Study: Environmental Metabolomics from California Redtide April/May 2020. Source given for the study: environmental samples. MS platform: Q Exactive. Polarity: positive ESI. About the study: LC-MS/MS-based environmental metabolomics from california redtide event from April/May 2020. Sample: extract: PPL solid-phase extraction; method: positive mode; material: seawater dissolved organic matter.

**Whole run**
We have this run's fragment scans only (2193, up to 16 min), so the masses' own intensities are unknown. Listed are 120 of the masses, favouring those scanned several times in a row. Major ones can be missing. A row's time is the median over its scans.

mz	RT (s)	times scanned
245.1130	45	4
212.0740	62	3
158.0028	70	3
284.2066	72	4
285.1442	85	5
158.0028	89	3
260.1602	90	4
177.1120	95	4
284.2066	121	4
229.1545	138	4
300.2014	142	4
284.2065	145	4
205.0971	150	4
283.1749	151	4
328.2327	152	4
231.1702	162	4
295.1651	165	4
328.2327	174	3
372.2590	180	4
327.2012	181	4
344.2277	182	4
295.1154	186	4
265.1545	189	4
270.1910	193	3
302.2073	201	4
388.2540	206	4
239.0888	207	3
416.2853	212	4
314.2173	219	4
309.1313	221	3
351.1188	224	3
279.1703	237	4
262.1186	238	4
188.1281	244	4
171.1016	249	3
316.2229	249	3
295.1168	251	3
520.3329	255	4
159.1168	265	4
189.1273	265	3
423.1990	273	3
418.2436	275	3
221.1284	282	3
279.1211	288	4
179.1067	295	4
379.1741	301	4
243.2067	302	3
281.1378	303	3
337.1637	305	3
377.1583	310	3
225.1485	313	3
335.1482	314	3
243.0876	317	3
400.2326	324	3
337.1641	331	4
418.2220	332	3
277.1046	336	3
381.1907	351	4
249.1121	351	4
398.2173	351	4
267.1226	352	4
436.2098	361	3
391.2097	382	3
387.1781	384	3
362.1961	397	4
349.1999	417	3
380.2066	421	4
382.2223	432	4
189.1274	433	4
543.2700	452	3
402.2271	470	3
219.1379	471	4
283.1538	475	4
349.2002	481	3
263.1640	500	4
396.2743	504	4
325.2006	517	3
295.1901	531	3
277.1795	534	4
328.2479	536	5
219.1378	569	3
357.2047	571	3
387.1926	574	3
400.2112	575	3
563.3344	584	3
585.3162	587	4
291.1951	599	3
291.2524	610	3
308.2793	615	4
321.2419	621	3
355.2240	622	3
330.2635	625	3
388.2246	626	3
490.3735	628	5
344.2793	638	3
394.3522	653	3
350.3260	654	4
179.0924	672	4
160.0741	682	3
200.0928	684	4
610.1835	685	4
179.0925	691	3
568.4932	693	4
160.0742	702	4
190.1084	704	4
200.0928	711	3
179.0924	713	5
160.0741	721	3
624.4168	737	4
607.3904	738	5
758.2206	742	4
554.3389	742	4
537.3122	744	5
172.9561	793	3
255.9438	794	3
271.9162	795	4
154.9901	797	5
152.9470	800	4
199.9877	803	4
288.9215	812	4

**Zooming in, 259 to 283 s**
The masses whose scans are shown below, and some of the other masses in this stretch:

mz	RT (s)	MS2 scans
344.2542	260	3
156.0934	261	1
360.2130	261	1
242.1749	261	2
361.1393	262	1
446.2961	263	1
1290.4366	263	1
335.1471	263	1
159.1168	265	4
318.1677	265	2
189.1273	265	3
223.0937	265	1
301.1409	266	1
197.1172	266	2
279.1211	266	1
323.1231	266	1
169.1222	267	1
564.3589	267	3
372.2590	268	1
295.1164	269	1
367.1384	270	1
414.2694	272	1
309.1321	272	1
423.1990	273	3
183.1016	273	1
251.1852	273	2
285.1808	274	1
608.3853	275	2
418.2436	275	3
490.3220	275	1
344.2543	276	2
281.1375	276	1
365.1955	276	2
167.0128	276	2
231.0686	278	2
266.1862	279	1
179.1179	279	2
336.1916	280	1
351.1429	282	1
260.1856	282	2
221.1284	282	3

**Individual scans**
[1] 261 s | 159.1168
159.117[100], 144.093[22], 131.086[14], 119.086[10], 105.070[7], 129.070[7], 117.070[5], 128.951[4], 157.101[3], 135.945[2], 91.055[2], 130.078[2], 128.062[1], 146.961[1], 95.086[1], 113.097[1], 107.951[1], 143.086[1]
Ion formula C12H15+; adduct and structure open. (p = 1.00).
Peak assignments: 91.055 C7H7+ (C5H8 lost) | 95.086 C7H11+ (C5H4 lost) | 105.070 C8H9+ (C4H6 lost) | 117.070 C9H9+ (C3H6 lost) | 119.086 C9H11+ (C3H4 lost) | 129.070 C10H9+ (C2H6 lost) | 131.086 C10H11+ (C2H4 lost) | 144.093 C11H12+• | 159.117 C12H15+ precursor

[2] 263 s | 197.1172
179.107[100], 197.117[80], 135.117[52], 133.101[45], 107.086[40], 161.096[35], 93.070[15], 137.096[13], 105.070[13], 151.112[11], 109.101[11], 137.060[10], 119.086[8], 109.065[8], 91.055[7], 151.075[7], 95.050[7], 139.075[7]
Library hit: Loliolide; C11H16O3; [M+H]+; CC1(C)CC(O)CC2(C)OC(=O)C=C12.
Peak assignments: 91.055 C7H7+ | 93.070 C7H9+ | 95.050 C6H7O+ | 105.070 C8H9+ (C3H8O3 lost) | 107.086 C8H11+ (C3H6O3 lost) | 109.065 C7H9O+ (C4H8O2 lost) | 109.101 C8H13+ (C3H4O3 lost) | 119.086 C9H11+ (C2H6O3 lost) | 135.117 C10H15+ (CH2O3 lost) | 137.060 C8H9O2+ (C3H8O lost) | 137.096 C9H13O+ (C2H4O2 lost) | 151.075 C9H11O2+ (C2H6O lost) | 151.112 C10H15O+ (CH2O2 lost) | 161.096 C11H13O+ (2 H2O lost) | 179.107 C11H15O2+ (H2O lost) | 197.117 C11H17O3+ precursor

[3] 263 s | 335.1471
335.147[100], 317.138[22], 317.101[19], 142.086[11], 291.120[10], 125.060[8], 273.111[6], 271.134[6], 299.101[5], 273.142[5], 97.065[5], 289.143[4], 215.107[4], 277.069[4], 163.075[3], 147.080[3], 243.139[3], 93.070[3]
Precursor loses H2O to 317.138, CH2O2 to 289.143. By mass alone: 142.086 C7H12NO2+, 125.060 C7H9O2+, 97.065 C6H9O+, 93.070 C7H9+.

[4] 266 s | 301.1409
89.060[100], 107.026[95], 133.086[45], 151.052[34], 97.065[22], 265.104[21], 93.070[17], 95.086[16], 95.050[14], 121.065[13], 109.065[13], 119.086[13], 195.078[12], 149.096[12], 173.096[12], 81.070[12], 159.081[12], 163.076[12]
By mass alone: 149.096 C10H13O+, 121.065 C8H9O+, 119.086 C9H11+, 109.065 C7H9O+, 97.065 C6H9O+, 95.086 C7H11+, 95.050 C6H7O+, 93.070 C7H9+, 89.060 C4H9O2+, 81.070 C6H9+. Often a marker: 89.060 (polyethylene glycol unit); isomers are possible.

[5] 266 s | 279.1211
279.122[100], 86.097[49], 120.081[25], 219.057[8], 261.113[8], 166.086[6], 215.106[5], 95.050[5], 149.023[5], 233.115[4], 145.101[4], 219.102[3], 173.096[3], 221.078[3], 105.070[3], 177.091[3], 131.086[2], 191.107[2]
Precursor loses CH2O2 + H2O to 215.106. By mass alone: 120.081 C8H10N+, 105.070 C8H9+, 95.050 C6H7O+, 86.097 C5H12N+. Often a marker: 120.081 (phenylalanine immonium), 86.097 (leucine or isoleucine immonium); isomers are possible.

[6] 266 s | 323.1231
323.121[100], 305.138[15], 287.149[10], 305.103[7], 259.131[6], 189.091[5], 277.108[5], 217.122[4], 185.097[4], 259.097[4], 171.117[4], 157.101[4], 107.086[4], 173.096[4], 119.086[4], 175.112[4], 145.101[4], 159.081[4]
By mass alone: 171.117 C13H15+, 157.101 C12H13+, 119.086 C9H11+, 107.086 C8H11+.

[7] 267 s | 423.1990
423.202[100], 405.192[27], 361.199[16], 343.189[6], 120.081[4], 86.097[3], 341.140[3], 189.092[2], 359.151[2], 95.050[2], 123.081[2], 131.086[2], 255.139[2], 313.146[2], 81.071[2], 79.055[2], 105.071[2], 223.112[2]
By mass alone: 131.086 C10H11+, 123.081 C8H11O+, 120.081 C8H10N+, 105.071 C8H9+, 81.071 C6H9+, 79.055 C6H7+. Ranked ion formulas (unconfirmed): C21H26F3N4O2+ 0.14.

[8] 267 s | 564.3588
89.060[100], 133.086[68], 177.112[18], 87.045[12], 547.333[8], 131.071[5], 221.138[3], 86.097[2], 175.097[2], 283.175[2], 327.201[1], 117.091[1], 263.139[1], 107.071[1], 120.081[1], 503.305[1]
Putatively dodecaethylene glycol (C24H50O13, [M+NH4]+): OCCOCCOCCOCCOCCOCCOCCOCCOCCOCCOCCOCCO. Belongs to Organic oxygen compounds > Organooxygen compounds.
Peak assignments: 87.045 C4H7O2+ | 89.060 C4H9O2+ from *CCOCCO | 117.091 C6H13O2+ | 131.071 C6H11O3+ | 175.097 C8H15O4+ | 177.112 C8H17O4+ from *CCOCCOCCOCCO | 221.138 C10H21O5+ from *CCOCCOCCOCCOCCO | 547.333 C24H51O13+ (NH3 lost)

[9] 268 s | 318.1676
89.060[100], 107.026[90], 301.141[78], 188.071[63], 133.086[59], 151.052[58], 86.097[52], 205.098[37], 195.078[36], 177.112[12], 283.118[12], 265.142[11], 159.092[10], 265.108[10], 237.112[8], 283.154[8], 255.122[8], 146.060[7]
Best ion formula, uncertain: C12H29ClNO6+. (p = 0.84).
Peak assignments: 89.060 C4H9O2+ | 107.026 C4H8ClO+ | 151.052 C6H12ClO2+ | 301.141 C12H26ClO6+ (NH3 lost)

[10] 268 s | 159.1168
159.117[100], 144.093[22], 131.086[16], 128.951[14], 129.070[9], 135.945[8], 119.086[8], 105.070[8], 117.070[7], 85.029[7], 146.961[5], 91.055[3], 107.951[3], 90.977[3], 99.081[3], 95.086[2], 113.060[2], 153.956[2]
Ion formula C12H15+; adduct and structure open. This scan alone may not settle the call. (p = 0.98).
Peak assignments: 91.055 C7H7+ (C5H8 lost) | 95.086 C7H11+ (C5H4 lost) | 105.070 C8H9+ (C4H6 lost) | 117.070 C9H9+ (C3H6 lost) | 119.086 C9H11+ (C3H4 lost) | 129.070 C10H9+ (C2H6 lost) | 131.086 C10H11+ (C2H4 lost) | 144.093 C11H12+• | 159.117 C12H15+ precursor

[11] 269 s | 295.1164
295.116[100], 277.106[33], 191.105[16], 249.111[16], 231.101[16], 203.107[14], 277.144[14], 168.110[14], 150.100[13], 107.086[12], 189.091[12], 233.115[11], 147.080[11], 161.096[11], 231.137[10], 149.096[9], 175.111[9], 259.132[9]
Precursor loses H2O to 277.106, CH2O2 to 249.111, CH2O2 + H2O to 231.101. By mass alone: 149.096 C10H13O+, 107.086 C8H11+. Ranked ion formulas (unconfirmed): C14H16N4NaO2+ 0.09.

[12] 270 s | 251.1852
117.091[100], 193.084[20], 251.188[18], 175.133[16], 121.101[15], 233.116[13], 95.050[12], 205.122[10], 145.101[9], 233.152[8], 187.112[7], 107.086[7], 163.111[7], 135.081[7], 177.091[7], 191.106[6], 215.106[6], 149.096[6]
Likely formula C12H26O5 ([M+H]+, ion C12H27O5+). (p = 0.96). Likely class: Organooxygen compounds.
Candidates for C12H26O5 [M+H]+, with the chance of each: Tetrapropylene glycol, CC(O)COC(C)COC(C)COC(C)CO 16% | 3-[3-[3-(3-hydroxypropoxy)propoxy]propoxy]propan-1-ol, OCCCOCCCOCCCOCCCO 7% | CC(O)COC(C)COCC(C)OCC(C)O 6% | CC(O)COCC(C)OC(C)COCC(C)O 4% | something else 67%
Peak assignments: 95.050 C6H7O+ | 107.086 C8H11+ | 117.091 C6H13O2+ | 149.096 C10H13O+ | 163.111 C11H15O+ | 175.133 C9H19O3+ (C3H8O2 lost) | 251.188 C12H27O5+ precursor

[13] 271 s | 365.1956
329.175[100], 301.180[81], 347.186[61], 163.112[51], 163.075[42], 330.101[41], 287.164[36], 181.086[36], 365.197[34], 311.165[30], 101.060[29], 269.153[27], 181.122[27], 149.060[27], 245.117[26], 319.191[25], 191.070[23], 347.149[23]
Likely formula C20H28O6 ([M+H]+, ion C20H29O6+). (p = 0.86).
Peak assignments: 101.060 C5H9O2+ | 149.060 C9H9O2+ | 163.075 C10H11O2+ | 163.112 C11H15O+ | 181.086 C10H13O3+ | 181.122 C11H17O2+ | 191.070 C11H11O3+ | 245.117 C15H17O3+ | 269.153 C18H21O2+ | 287.164 C18H23O3+ (C2H6O3 lost) | 301.180 C19H25O3+ (CH2O2 + H2O lost) | 311.165 C20H23O3+ (3 H2O lost) | 319.191 C19H27O4+ (CH2O2 lost) | 329.175 C20H25O4+ (2 H2O lost) | 347.186 C20H27O5+ (H2O lost) | 365.197 C20H29O6+ precursor

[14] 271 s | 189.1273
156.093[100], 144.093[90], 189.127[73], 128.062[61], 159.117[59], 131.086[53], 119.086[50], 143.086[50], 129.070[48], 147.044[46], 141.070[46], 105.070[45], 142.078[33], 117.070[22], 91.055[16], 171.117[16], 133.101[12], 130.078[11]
Ion formula C13H17O+; adduct and structure open. (p = 1.00).
Peak assignments: 91.055 C7H7+ (C6H10O lost) | 105.070 C8H9+ (C5H8O lost) | 117.070 C9H9+ (C4H8O lost) | 119.086 C9H11+ (C4H6O lost) | 128.062 C10H8+• | 129.070 C10H9+ (C3H8O lost) | 130.078 C10H10+• | 131.086 C10H11+ (C3H6O lost) | 141.070 C11H9+ | 142.078 C11H10+• | 143.086 C11H11+ (C2H6O lost) | 144.093 C11H12+• | 156.093 C12H12+• | 159.117 C12H15+ (CH2O lost) | 171.117 C13H15+ (H2O lost) | 189.127 C13H17O+ precursor

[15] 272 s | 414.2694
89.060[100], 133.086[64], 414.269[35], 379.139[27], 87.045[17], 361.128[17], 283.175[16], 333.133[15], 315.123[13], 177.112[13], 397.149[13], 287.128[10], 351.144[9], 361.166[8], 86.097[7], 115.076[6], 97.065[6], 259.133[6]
Likely formula C18H36O9 ([M+NH4]+, ion C18H40NO9+). (p = 0.88).
Candidates, with the chance of each: C=COCCOCCOCCOCCOCCOCCOCCOCCO as [M+NH4]+ 13% | NCCOCCOCCOCCOCCOCCOCCOCCOCCO as [M+H]+ 8% | something else 79%
Peak assignments: 87.045 C4H7O2+ | 89.060 C4H9O2+ | 97.065 C6H9O+ | 115.076 C6H11O2+ | 177.112 C8H17O4+ | 283.175 C12H27O7+ | 414.269 C18H40NO9+ precursor

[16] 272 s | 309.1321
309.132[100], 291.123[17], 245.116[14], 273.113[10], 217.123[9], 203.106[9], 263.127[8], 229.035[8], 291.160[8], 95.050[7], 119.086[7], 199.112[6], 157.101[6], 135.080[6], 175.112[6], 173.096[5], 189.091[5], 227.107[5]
Precursor loses H2O to 291.123, 2 H2O to 273.113, CH2O2 to 263.127, CH2O2 + H2O to 245.116. By mass alone: 119.086 C9H11+, 95.050 C6H7O+.

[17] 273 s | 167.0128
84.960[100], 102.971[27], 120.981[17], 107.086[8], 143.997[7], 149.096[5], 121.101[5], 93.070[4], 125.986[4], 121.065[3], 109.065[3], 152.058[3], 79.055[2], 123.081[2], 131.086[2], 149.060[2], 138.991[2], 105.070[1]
Likely inorganic or metal-containing ion. (p = 0.80)

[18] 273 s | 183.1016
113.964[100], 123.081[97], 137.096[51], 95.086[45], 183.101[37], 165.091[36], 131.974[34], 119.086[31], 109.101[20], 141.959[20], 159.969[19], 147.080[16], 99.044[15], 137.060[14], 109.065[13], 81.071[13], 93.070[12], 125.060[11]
Likely formula C10H14O3 ([M+H]+, ion C10H15O3+). (p = 0.77).
Peak assignments: 81.071 C6H9+ | 93.070 C7H9+ (C3H6O3 lost) | 95.086 C7H11+ (C3H4O3 lost) | 99.044 C5H7O2+ (C5H8O lost) | 109.065 C7H9O+ (C3H6O2 lost) | 109.101 C8H13+ (C2H2O3 lost) | 119.086 C9H11+ (CH2O2 + H2O lost) | 123.081 C8H11O+ (C2H4O2 lost) | 125.060 C7H9O2+ (C3H6O lost) | 137.060 C8H9O2+ (C2H6O lost) | 137.096 C9H13O+ (CH2O2 lost) | 147.080 C10H11O+ (2 H2O lost) | 165.091 C10H13O2+ (H2O lost) | 183.101 C10H15O3+ precursor

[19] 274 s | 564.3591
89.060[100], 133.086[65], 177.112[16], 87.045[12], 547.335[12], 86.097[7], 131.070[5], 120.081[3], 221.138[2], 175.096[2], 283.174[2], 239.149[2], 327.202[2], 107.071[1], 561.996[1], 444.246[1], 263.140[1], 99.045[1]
Ion formula C24H54NO13+; adduct and structure open. (p = 1.00). Likely class: Organooxygen compounds.
Peak assignments: 87.045 C4H7O2+ | 89.060 C4H9O2+ | 131.070 C6H11O3+ | 177.112 C8H17O4+ | 547.335 C24H51O13+ (NH3 lost)

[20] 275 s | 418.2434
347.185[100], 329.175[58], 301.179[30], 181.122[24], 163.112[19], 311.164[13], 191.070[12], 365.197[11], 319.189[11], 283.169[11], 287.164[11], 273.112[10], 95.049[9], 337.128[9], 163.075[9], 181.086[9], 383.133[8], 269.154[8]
Best ion formula, uncertain: C20H36NO8+. (p = 0.62).
Peak assignments: 95.049 C6H7O+ | 163.075 C10H11O2+ | 163.112 C11H15O+ | 181.086 C10H13O3+ | 181.122 C11H17O2+ | 191.070 C11H11O3+ | 269.154 C18H21O2+ | 287.164 C18H23O3+ | 329.175 C20H25O4+ | 347.185 C20H27O5+ | 365.197 C20H29O6+ (2 H2O + NH3 lost)

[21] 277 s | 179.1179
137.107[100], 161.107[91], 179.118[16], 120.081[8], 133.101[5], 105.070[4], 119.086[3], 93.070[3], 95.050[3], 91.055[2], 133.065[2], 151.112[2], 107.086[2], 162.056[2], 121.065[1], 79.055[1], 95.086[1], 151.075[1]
Ion formula C10H15N2O+; adduct and structure open. (p = 1.00).
Peak assignments: 120.081 C8H10N+ (C2H5NO lost) | 137.107 C8H13N2+ (C2H2O lost) | 161.107 C10H13N2+ (H2O lost) | 179.118 C10H15N2O+ precursor

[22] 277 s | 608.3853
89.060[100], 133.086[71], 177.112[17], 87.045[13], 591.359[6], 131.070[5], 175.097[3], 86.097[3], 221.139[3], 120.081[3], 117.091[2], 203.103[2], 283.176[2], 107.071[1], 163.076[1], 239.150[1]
C26H54O14, [M+NH4]+: HO-PEG13-OH or an isomer (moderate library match). OCCOCCOCCOCCOCCOCCOCCOCCOCCOCCOCCOCCOCCO.
Peak assignments: 87.045 C4H7O2+ | 89.060 C4H9O2+ | 117.091 C6H13O2+ | 177.112 C8H17O4+ | 221.139 C10H21O5+

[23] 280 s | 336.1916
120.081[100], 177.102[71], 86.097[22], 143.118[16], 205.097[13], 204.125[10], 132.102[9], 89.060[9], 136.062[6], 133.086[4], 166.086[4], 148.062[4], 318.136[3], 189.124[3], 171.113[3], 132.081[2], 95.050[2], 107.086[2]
Tentatively Gly-Leu-Phe, CC(C)CC(NC(=O)CN)C(=O)NC(Cc1ccccc1)C(=O)O or a related isomer (C17H25N3O4, [M+H]+). (p = 0.51).
Candidates for C17H25N3O4 [M+H]+, with the chance of each: Gly-Leu-Phe, CC(C)CC(NC(=O)CN)C(=O)NC(Cc1ccccc1)C(=O)O 29% | Gly-Phe-Leu, CC(C)CC(NC(=O)C(Cc1ccccc1)NC(=O)CN)C(=O)O 5% | Gly-Phe-Ile, CCC(C)C(NC(=O)C(Cc1ccccc1)NC(=O)CN)C(=O)O 5% | Gly-Ile-Phe, CCC(C)C(NC(=O)CN)C(=O)NC(Cc1ccccc1)C(=O)O 5% | something else 56%
Peak assignments: 86.097 C5H12N+ | 120.081 C8H10N+ | 132.102 C6H14NO2+ | 143.118 C7H15N2O+ | 177.102 C10H13N2O+ | 205.097 C11H13N2O2+

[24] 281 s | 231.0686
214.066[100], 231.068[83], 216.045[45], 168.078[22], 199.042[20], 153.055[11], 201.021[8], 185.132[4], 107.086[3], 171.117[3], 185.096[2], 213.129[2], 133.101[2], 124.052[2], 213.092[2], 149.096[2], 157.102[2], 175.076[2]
Likely formula C10H14O4S ([M+H]+, ion C10H15O4S+). (p = 0.98).
Candidates for C10H14O4S [M+H]+, with the chance of each: 1,2,3-trimethoxy-5-methylsulfinylbenzene, COc1cc(S(C)=O)cc(OC)c1OC 14% | COc1cc(OC)c([S+](C)[O-])cc1OC (in silico) 9% | COc1cc([S+](C)[O-])c(C)c(O)c1OC (in silico) 3% | something else 74%
Peak assignments: 153.055 C8H9O3+ (C2H6OS lost) | 168.078 C9H12O3+• | 199.042 C9H11O3S+ (CH4O lost) | 201.021 C8H9O4S+ (C2H6 lost) | 214.066 C10H14O3S+• | 216.045 C9H12O4S+• | 231.068 C10H15O4S+ precursor

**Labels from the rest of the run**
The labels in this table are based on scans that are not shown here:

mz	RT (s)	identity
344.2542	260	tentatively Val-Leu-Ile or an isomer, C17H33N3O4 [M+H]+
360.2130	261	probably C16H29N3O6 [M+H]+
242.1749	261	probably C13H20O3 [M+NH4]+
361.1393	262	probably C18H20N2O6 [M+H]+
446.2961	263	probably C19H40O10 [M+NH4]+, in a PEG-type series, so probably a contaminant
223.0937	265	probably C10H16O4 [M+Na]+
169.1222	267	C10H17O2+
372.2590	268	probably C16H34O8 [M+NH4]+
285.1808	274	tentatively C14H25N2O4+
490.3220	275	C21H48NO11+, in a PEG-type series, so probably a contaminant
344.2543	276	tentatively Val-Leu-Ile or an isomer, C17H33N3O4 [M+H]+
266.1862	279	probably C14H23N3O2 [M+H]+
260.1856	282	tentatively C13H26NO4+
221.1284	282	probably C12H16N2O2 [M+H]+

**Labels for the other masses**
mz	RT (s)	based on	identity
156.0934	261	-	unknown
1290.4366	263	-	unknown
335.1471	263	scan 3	unknown
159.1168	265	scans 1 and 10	C12H15+
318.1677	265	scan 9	tentatively C12H29ClNO6+, in a PEG-type series, so probably a contaminant
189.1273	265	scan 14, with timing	probably [M+H-2H2O]+ of the molecule that gives 242.1749 (C13H20O3)
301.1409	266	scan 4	unknown
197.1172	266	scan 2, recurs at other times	putatively Loliolide, C11H16O3 [M+H]+ (perhaps background, or a peak's tail)
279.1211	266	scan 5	unknown
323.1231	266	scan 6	unknown
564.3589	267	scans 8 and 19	putatively dodecaethylene glycol, C24H50O13 [M+NH4]+, usually a lab contaminant
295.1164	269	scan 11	unknown
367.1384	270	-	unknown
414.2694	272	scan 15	probably C18H36O9 [M+NH4]+
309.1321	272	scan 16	unknown
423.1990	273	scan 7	unknown
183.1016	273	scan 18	probably C10H14O3 [M+H]+
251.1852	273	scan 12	probably C12H26O5 [M+H]+
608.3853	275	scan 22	tentatively HO-PEG13-OH or an isomer, C26H54O14 [M+NH4]+, usually a lab contaminant
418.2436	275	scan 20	tentatively C20H36NO8+
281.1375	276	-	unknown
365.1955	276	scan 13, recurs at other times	probably C20H28O6 [M+H]+ (perhaps background, or a peak's tail)
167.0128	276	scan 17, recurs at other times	probably an inorganic or metal-containing ion (perhaps background, or a peak's tail)
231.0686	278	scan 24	probably C10H14O4S [M+H]+
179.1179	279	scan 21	C10H15N2O+
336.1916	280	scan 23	tentatively Gly-Leu-Phe or an isomer, C17H25N3O4 [M+H]+
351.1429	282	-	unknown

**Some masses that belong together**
- At 261 s, 2 masses probably come from one molecule, C13H20O3: 242.1749 [M+NH4]+ and 189.1273 [M+H-2H2O]+.